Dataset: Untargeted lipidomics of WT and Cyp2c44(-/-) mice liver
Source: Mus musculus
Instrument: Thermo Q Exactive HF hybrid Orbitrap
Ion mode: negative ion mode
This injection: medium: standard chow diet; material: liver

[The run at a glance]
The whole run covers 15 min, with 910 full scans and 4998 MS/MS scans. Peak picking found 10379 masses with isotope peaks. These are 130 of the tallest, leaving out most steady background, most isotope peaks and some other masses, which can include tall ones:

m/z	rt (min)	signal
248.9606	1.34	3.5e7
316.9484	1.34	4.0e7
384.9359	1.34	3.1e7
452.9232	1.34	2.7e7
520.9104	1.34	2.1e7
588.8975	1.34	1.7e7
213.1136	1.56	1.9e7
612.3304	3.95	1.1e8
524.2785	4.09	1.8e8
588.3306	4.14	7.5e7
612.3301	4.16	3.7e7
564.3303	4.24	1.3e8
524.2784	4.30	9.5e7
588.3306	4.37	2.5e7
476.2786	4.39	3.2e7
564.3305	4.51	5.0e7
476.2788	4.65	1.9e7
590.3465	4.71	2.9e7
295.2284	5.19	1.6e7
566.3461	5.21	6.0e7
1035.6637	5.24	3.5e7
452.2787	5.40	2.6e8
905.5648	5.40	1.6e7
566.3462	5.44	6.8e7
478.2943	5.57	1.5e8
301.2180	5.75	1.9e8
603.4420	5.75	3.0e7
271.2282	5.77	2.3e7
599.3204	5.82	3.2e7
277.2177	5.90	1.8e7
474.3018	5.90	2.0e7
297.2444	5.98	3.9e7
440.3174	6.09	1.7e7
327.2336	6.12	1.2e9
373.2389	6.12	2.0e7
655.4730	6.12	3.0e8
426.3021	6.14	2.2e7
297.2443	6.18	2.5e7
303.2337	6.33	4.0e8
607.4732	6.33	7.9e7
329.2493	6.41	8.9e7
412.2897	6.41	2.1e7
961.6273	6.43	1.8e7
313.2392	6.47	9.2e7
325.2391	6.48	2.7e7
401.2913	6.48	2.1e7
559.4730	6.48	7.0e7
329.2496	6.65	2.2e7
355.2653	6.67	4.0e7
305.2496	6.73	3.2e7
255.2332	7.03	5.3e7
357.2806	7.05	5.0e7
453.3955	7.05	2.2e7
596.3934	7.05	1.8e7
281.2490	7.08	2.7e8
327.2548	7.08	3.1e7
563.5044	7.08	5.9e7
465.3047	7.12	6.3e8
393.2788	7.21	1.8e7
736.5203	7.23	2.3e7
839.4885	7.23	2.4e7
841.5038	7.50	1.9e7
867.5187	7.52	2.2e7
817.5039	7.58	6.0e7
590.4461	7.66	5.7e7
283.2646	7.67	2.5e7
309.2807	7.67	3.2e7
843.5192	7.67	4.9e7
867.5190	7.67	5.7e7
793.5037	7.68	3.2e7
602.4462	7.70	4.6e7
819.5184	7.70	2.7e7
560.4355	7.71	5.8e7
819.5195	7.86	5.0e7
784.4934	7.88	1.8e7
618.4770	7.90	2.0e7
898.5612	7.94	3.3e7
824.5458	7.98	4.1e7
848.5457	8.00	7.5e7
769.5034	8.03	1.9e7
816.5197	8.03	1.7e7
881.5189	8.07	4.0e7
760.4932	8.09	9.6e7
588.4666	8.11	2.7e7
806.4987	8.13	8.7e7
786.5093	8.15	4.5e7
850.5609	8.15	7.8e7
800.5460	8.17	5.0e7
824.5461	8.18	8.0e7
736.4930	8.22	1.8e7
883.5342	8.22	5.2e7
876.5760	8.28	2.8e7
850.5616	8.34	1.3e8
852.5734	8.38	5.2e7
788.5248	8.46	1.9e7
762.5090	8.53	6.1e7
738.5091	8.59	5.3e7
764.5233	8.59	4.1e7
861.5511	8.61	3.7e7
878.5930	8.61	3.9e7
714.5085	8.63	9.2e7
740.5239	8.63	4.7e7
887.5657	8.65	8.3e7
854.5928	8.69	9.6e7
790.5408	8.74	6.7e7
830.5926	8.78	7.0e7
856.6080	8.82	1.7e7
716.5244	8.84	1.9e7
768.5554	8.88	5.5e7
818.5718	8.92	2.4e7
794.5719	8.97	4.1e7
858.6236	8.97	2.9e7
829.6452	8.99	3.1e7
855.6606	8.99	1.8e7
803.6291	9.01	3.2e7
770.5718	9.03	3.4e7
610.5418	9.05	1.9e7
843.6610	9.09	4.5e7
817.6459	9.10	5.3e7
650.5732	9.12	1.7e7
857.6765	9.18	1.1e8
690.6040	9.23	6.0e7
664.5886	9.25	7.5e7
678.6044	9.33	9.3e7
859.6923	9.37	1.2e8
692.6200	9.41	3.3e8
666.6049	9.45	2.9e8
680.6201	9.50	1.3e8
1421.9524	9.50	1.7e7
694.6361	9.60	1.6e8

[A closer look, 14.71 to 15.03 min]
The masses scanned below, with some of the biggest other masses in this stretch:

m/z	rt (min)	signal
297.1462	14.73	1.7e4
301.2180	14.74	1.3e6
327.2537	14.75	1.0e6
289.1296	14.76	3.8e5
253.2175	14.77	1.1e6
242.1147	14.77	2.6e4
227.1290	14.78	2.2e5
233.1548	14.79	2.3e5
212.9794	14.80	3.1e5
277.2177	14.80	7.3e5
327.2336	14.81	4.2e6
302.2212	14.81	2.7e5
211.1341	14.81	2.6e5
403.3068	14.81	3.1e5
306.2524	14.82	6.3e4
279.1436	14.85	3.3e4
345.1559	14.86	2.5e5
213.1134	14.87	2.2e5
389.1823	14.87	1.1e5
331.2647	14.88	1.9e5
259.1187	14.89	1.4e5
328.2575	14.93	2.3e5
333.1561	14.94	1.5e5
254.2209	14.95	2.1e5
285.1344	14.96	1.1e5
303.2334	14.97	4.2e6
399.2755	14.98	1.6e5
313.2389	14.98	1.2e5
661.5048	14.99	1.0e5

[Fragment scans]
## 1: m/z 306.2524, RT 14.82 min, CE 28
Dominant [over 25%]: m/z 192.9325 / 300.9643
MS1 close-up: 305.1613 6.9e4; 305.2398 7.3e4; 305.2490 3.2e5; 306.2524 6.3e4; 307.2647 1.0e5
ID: Ion formula probably C20H33O2-. What was isolated is the M+1 isotope of that ion.

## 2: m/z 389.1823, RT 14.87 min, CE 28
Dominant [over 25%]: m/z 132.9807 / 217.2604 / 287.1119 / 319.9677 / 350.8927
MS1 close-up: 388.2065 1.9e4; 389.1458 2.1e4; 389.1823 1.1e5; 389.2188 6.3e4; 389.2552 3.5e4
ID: Ion formula probably C18H29O9-. Some main peaks are unassigned, so the spectrum may be mixed. The spectrum may be mixed.

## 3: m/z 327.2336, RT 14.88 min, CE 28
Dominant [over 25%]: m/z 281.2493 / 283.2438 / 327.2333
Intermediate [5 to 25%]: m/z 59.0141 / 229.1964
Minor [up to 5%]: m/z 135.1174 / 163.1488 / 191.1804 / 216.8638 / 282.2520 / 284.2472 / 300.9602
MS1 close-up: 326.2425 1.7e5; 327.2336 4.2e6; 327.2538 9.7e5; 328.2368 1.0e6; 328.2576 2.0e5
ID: Composition C22H31O2-; not identified further.
Peak assignments:
59.0141 C2H3O2-
135.1174 C10H15- (loss of C12H16O2)
229.1964 C17H25- (loss of C5H6O2)
283.2438 C21H31- (loss of CO2)
327.2333 precursor

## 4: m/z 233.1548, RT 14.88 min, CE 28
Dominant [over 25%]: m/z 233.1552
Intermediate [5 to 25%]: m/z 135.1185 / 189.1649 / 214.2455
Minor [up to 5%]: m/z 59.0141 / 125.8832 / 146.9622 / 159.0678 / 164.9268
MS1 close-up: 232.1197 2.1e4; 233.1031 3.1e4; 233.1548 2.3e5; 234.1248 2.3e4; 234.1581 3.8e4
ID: Ion formula probably C15H21O2-.

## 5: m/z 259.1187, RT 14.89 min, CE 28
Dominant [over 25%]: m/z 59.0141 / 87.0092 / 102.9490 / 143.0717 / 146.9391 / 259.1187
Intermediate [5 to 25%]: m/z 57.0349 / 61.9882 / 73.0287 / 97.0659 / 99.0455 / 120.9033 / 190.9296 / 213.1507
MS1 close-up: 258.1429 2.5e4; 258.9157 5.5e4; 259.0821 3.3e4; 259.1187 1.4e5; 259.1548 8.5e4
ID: Composition C12H19O6-; not identified further. Another ion of the same compound would help confirm this. The spectrum may be mixed.

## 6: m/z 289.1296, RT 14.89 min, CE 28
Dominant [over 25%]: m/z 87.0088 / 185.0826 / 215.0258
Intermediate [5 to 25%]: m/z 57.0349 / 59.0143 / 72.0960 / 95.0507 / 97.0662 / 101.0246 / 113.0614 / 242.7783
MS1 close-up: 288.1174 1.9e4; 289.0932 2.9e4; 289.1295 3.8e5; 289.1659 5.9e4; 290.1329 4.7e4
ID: Composition C13H21O7-; not identified further.
Peak assignments:
57.0349 C3H5O-
59.0143 C2H3O2-
87.0088 C3H3O3-
95.0507 C6H7O- (loss of C7H14O6)
97.0662 C6H9O- (loss of C7H12O6)
101.0246 C4H5O3- (loss of C9H16O4)
113.0614 C6H9O2- (loss of C7H12O5)
185.0826 C9H13O4- (loss of C4H8O3)

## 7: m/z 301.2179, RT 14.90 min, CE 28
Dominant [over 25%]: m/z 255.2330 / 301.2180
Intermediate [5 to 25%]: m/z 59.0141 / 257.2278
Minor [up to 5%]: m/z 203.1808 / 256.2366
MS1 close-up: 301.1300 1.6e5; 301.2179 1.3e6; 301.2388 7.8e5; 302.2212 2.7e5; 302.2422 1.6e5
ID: Composition C20H29O2-; not identified further.

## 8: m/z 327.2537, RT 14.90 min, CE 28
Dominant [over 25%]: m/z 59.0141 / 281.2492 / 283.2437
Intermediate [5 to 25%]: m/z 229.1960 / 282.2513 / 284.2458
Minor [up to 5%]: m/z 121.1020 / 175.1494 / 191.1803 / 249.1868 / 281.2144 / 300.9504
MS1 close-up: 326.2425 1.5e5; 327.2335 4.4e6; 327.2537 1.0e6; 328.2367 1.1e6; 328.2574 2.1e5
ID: Composition C19H35O4-; not identified further. The spectrum may be mixed.
Peak assignments:
59.0141 C2H3O2-
121.1020 C9H13-
229.1960 C17H25-
281.2492 C18H33O2- (loss of CH2O2)

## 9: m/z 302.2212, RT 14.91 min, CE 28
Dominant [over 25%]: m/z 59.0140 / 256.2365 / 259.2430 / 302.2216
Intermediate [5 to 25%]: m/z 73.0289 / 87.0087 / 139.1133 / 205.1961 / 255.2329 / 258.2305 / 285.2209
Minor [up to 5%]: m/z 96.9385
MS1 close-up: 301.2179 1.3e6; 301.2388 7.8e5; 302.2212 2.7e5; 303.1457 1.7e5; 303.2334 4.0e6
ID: Composition C20H29O2-; not identified further. What was isolated is the M+1 isotope of that ion.

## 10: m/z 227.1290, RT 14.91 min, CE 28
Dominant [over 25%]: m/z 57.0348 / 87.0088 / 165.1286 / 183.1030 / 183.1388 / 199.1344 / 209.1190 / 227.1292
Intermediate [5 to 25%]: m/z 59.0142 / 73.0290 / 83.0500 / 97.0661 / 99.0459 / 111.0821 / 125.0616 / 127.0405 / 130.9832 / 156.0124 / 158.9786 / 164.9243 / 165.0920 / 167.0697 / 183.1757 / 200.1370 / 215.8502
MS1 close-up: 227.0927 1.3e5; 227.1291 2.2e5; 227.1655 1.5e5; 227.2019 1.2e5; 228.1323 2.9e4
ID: Composition C12H19O4-; not identified further.
Peak assignments:
57.0348 C3H5O- (loss of C9H14O3)
59.0142 C2H3O2- (loss of C10H16O2)
73.0290 C3H5O2- (loss of C9H14O2)
83.0500 C5H7O- (loss of C7H12O3)
87.0088 C3H3O3- (loss of C9H16O)
97.0661 C6H9O- (loss of C6H10O3)
99.0459 C5H7O2- (loss of C7H12O2)
111.0821 C7H11O- (loss of C5H8O3)
125.0616 C7H9O2- (loss of C5H10O2)
127.0405 C6H7O3- (loss of C6H12O)
165.0920 C10H13O2- (loss of C2H6O2)
165.1286 C11H17O- (loss of CH2O3)
183.1030 C10H15O3- (loss of C2H4O)
183.1388 C11H19O2- (loss of CO2)
199.1344 C11H19O3- (loss of CO)
209.1190 C12H17O3- (loss of H2O)
227.1292 precursor

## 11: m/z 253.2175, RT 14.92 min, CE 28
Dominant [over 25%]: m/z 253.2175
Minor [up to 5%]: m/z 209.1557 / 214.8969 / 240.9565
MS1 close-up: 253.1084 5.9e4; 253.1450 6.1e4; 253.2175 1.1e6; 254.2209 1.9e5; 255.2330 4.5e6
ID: Ion C16H29O2-, likely [M-H]- of C16H30O2; structure open.

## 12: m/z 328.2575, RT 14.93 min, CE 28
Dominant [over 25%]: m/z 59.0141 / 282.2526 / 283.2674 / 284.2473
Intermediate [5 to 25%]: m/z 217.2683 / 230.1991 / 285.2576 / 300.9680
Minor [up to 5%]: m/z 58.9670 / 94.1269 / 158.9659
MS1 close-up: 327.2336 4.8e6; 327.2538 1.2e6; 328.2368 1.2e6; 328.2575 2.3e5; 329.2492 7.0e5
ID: Composition C19H35O4-; not identified further. What was isolated is the M+1 isotope of that ion. The spectrum may be mixed.

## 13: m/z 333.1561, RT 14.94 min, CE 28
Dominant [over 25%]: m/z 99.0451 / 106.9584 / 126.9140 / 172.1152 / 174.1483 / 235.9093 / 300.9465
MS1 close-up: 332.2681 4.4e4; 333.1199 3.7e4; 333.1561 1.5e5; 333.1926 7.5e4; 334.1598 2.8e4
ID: Ion formula probably C15H25O8-. Another ion of the same compound would help confirm this. Some main peaks are unassigned, so the spectrum may be mixed.

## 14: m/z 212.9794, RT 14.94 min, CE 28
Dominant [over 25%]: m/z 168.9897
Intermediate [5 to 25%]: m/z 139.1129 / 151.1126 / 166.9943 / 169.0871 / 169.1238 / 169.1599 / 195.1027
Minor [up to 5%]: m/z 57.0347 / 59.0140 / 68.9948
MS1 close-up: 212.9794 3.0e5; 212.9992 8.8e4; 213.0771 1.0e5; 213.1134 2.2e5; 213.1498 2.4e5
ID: Tentatively PFBA, O=C(O)C(F)(F)C(F)(F)C(F)(F)F (C4HF7O2, [M-H]-). Class: Alkyl halides. The spectrum may be mixed.
Peak assignments:
168.9897 C3F7- (loss of CO2)
Chance of each structure for C4HF7O2 [M-H]-:
56% PFBA, O=C(O)C(F)(F)C(F)(F)C(F)(F)F
44% none of these

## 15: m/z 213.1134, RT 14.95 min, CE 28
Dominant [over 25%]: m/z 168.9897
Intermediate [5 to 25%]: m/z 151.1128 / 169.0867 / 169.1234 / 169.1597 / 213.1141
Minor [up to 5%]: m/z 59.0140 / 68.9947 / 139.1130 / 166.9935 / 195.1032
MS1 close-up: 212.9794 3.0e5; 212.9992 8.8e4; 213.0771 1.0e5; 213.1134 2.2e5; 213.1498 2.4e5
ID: Composition C11H17O4-; not identified further. A better scan would help confirm this. The spectrum may be mixed.

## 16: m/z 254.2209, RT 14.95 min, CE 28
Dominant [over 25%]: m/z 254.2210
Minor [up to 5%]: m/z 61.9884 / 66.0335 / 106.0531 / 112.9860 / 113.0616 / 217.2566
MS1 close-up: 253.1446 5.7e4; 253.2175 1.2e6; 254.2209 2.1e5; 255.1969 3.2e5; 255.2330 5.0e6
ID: Composition C16H29O2-; not identified further. What was isolated is the M+1 isotope of that ion.

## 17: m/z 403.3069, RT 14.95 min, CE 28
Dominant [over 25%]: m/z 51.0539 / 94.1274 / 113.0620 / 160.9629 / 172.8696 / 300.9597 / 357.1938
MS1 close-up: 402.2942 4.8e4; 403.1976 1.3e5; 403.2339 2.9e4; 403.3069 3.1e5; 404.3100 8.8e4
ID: Ion formula probably C22H43O6-. Some main peaks are unassigned, so the spectrum may be mixed.

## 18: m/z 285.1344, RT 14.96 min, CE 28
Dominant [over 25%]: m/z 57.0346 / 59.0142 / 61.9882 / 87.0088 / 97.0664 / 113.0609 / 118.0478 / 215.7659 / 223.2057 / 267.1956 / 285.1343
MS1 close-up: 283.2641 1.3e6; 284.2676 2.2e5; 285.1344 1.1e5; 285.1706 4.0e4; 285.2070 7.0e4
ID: Ion formula probably C14H21O6-. Another ion of the same compound would help confirm this. The spectrum may be mixed.
Peak assignments:
57.0346 C3H5O-
59.0142 C2H3O2-
87.0088 C3H3O3- (loss of C11H18O3)
97.0664 C6H9O- (loss of C8H12O5)
113.0609 C6H9O2- (loss of C8H12O4)
285.1343 precursor

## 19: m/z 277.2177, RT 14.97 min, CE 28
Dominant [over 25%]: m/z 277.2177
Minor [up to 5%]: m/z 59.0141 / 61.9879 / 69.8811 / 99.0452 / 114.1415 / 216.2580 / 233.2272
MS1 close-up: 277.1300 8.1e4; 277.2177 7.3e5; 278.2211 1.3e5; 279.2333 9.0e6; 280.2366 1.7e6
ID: Composition C18H29O2-; not identified further.
Peak assignments:
59.0141 C2H3O2-
99.0452 C5H7O2- (loss of C13H22)
233.2272 C17H29- (loss of CO2)
277.2177 precursor

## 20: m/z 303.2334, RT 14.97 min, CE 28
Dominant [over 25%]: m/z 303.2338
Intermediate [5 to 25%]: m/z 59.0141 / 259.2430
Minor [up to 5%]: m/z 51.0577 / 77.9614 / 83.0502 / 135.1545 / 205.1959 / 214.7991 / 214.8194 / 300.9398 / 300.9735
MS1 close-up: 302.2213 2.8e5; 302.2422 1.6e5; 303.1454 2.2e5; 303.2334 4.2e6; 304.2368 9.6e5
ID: Ion C20H31O2-, likely [M-H]- of C20H32O2; structure open. Class: Fatty Acyls.
Peak assignments:
59.0141 C2H3O2-
83.0502 C5H7O-
205.1959 C15H25- (loss of C5H6O2)
259.2430 C19H31- (loss of CO2)
303.2338 precursor

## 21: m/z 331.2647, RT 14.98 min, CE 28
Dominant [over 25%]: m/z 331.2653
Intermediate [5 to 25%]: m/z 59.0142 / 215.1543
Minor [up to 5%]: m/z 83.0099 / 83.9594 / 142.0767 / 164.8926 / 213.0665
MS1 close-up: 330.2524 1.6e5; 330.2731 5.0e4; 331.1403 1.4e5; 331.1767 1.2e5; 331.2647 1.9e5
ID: Ion formula probably C22H35O2-. A better scan would help confirm this. The spectrum may be mixed.

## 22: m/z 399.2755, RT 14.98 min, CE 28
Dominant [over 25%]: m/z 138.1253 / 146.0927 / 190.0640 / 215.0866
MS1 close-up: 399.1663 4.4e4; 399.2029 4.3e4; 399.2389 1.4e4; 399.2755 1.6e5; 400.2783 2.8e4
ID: Ion formula probably C22H39O6-.

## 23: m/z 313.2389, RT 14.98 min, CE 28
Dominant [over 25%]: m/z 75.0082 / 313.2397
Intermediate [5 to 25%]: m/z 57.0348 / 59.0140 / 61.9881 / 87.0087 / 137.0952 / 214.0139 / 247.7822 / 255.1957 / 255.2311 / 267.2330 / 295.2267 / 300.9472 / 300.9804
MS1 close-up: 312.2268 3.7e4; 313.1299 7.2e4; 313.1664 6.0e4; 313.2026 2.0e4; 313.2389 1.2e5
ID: Composition C18H33O4-; not identified further. A better scan would help confirm this. The spectrum may be mixed.
Peak assignments:
57.0348 C3H5O-
59.0140 C2H3O2-
75.0082 C2H3O3-
87.0087 C3H3O3-
267.2330 C17H31O2- (loss of CH2O2)
313.2397 precursor

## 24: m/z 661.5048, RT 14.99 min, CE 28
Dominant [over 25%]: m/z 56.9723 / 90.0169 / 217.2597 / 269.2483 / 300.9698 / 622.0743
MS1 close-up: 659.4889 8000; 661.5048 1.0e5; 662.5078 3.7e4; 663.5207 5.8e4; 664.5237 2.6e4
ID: Ion formula probably C40H69O7-. Some main peaks are unassigned, so the spectrum may be mixed.

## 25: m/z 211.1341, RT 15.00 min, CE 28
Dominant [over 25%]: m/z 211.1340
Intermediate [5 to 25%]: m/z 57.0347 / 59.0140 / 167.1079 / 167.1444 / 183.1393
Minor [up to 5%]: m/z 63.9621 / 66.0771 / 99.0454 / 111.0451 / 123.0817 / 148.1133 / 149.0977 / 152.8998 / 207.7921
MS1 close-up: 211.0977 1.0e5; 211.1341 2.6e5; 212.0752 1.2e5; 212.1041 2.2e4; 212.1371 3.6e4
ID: Ion C12H19O3-, likely [M-H]- of C12H20O3; structure open.
Peak assignments:
57.0347 C3H5O- (loss of C9H14O2)
59.0140 C2H3O2- (loss of C10H16O)
99.0454 C5H7O2- (loss of C7H12O)
111.0451 C6H7O2- (loss of C6H12O)
123.0817 C8H11O- (loss of C4H8O2)
149.0977 C10H13O- (loss of C2H6O2)
167.1079 C10H15O2- (loss of C2H4O)
167.1444 C11H19O- (loss of CO2)
183.1393 C11H19O2- (loss of CO)
211.1340 precursor

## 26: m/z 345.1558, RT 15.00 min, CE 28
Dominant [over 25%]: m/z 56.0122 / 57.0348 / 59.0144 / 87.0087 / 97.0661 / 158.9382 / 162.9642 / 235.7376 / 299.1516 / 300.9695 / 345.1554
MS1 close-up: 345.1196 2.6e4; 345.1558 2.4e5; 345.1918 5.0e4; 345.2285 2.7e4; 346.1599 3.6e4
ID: Ion formula probably C16H25O8-.

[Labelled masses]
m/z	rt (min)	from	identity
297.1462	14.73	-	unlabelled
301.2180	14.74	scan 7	probably C20H29O2-
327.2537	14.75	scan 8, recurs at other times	C19H35O4- (the spectrum may be mixed) (perhaps background, or a peak's tail)
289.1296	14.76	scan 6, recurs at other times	C13H21O7- (perhaps background, or a peak's tail)
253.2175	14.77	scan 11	probably C16H30O2 [M-H]-
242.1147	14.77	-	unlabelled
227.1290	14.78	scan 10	C12H19O4-
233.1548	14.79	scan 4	tentatively C15H21O2-
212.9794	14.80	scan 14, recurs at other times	tentatively PFBA, C4HF7O2 [M-H]- (the spectrum may be mixed), usually a lab contaminant (perhaps background, or a peak's tail)
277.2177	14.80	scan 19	C18H29O2-
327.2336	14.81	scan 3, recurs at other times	C22H31O2- (perhaps background, or a peak's tail)
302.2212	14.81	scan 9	perhaps an isotope peak of C20H29O2-
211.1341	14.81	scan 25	probably C12H20O3 [M-H]-
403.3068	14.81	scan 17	tentatively C22H43O6- (the spectrum may be mixed)
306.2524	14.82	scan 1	perhaps an isotope peak of C20H33O2-
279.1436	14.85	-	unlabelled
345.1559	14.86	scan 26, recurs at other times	tentatively C16H25O8- (perhaps background, or a peak's tail)
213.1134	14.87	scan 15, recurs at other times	probably C11H17O4- (the spectrum may be mixed) (perhaps background, or a peak's tail)
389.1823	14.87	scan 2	tentatively C18H29O9- (the spectrum may be mixed)
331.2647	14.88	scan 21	tentatively C22H35O2- (the spectrum may be mixed)
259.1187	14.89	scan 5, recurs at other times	probably C12H19O6- (the spectrum may be mixed) (perhaps background, or a peak's tail)
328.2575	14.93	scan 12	perhaps an isotope peak of C19H35O4-
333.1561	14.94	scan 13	tentatively C15H25O8- (the spectrum may be mixed)
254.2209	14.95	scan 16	perhaps an isotope peak of C16H29O2-
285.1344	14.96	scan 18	tentatively C14H21O6- (the spectrum may be mixed)
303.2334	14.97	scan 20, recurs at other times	probably C20H32O2 [M-H]- (perhaps background, or a peak's tail)
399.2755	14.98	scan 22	tentatively C22H39O6-
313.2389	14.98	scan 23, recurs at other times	probably C18H33O4- (the spectrum may be mixed) (perhaps background, or a peak's tail)
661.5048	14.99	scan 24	tentatively C40H69O7- (the spectrum may be mixed)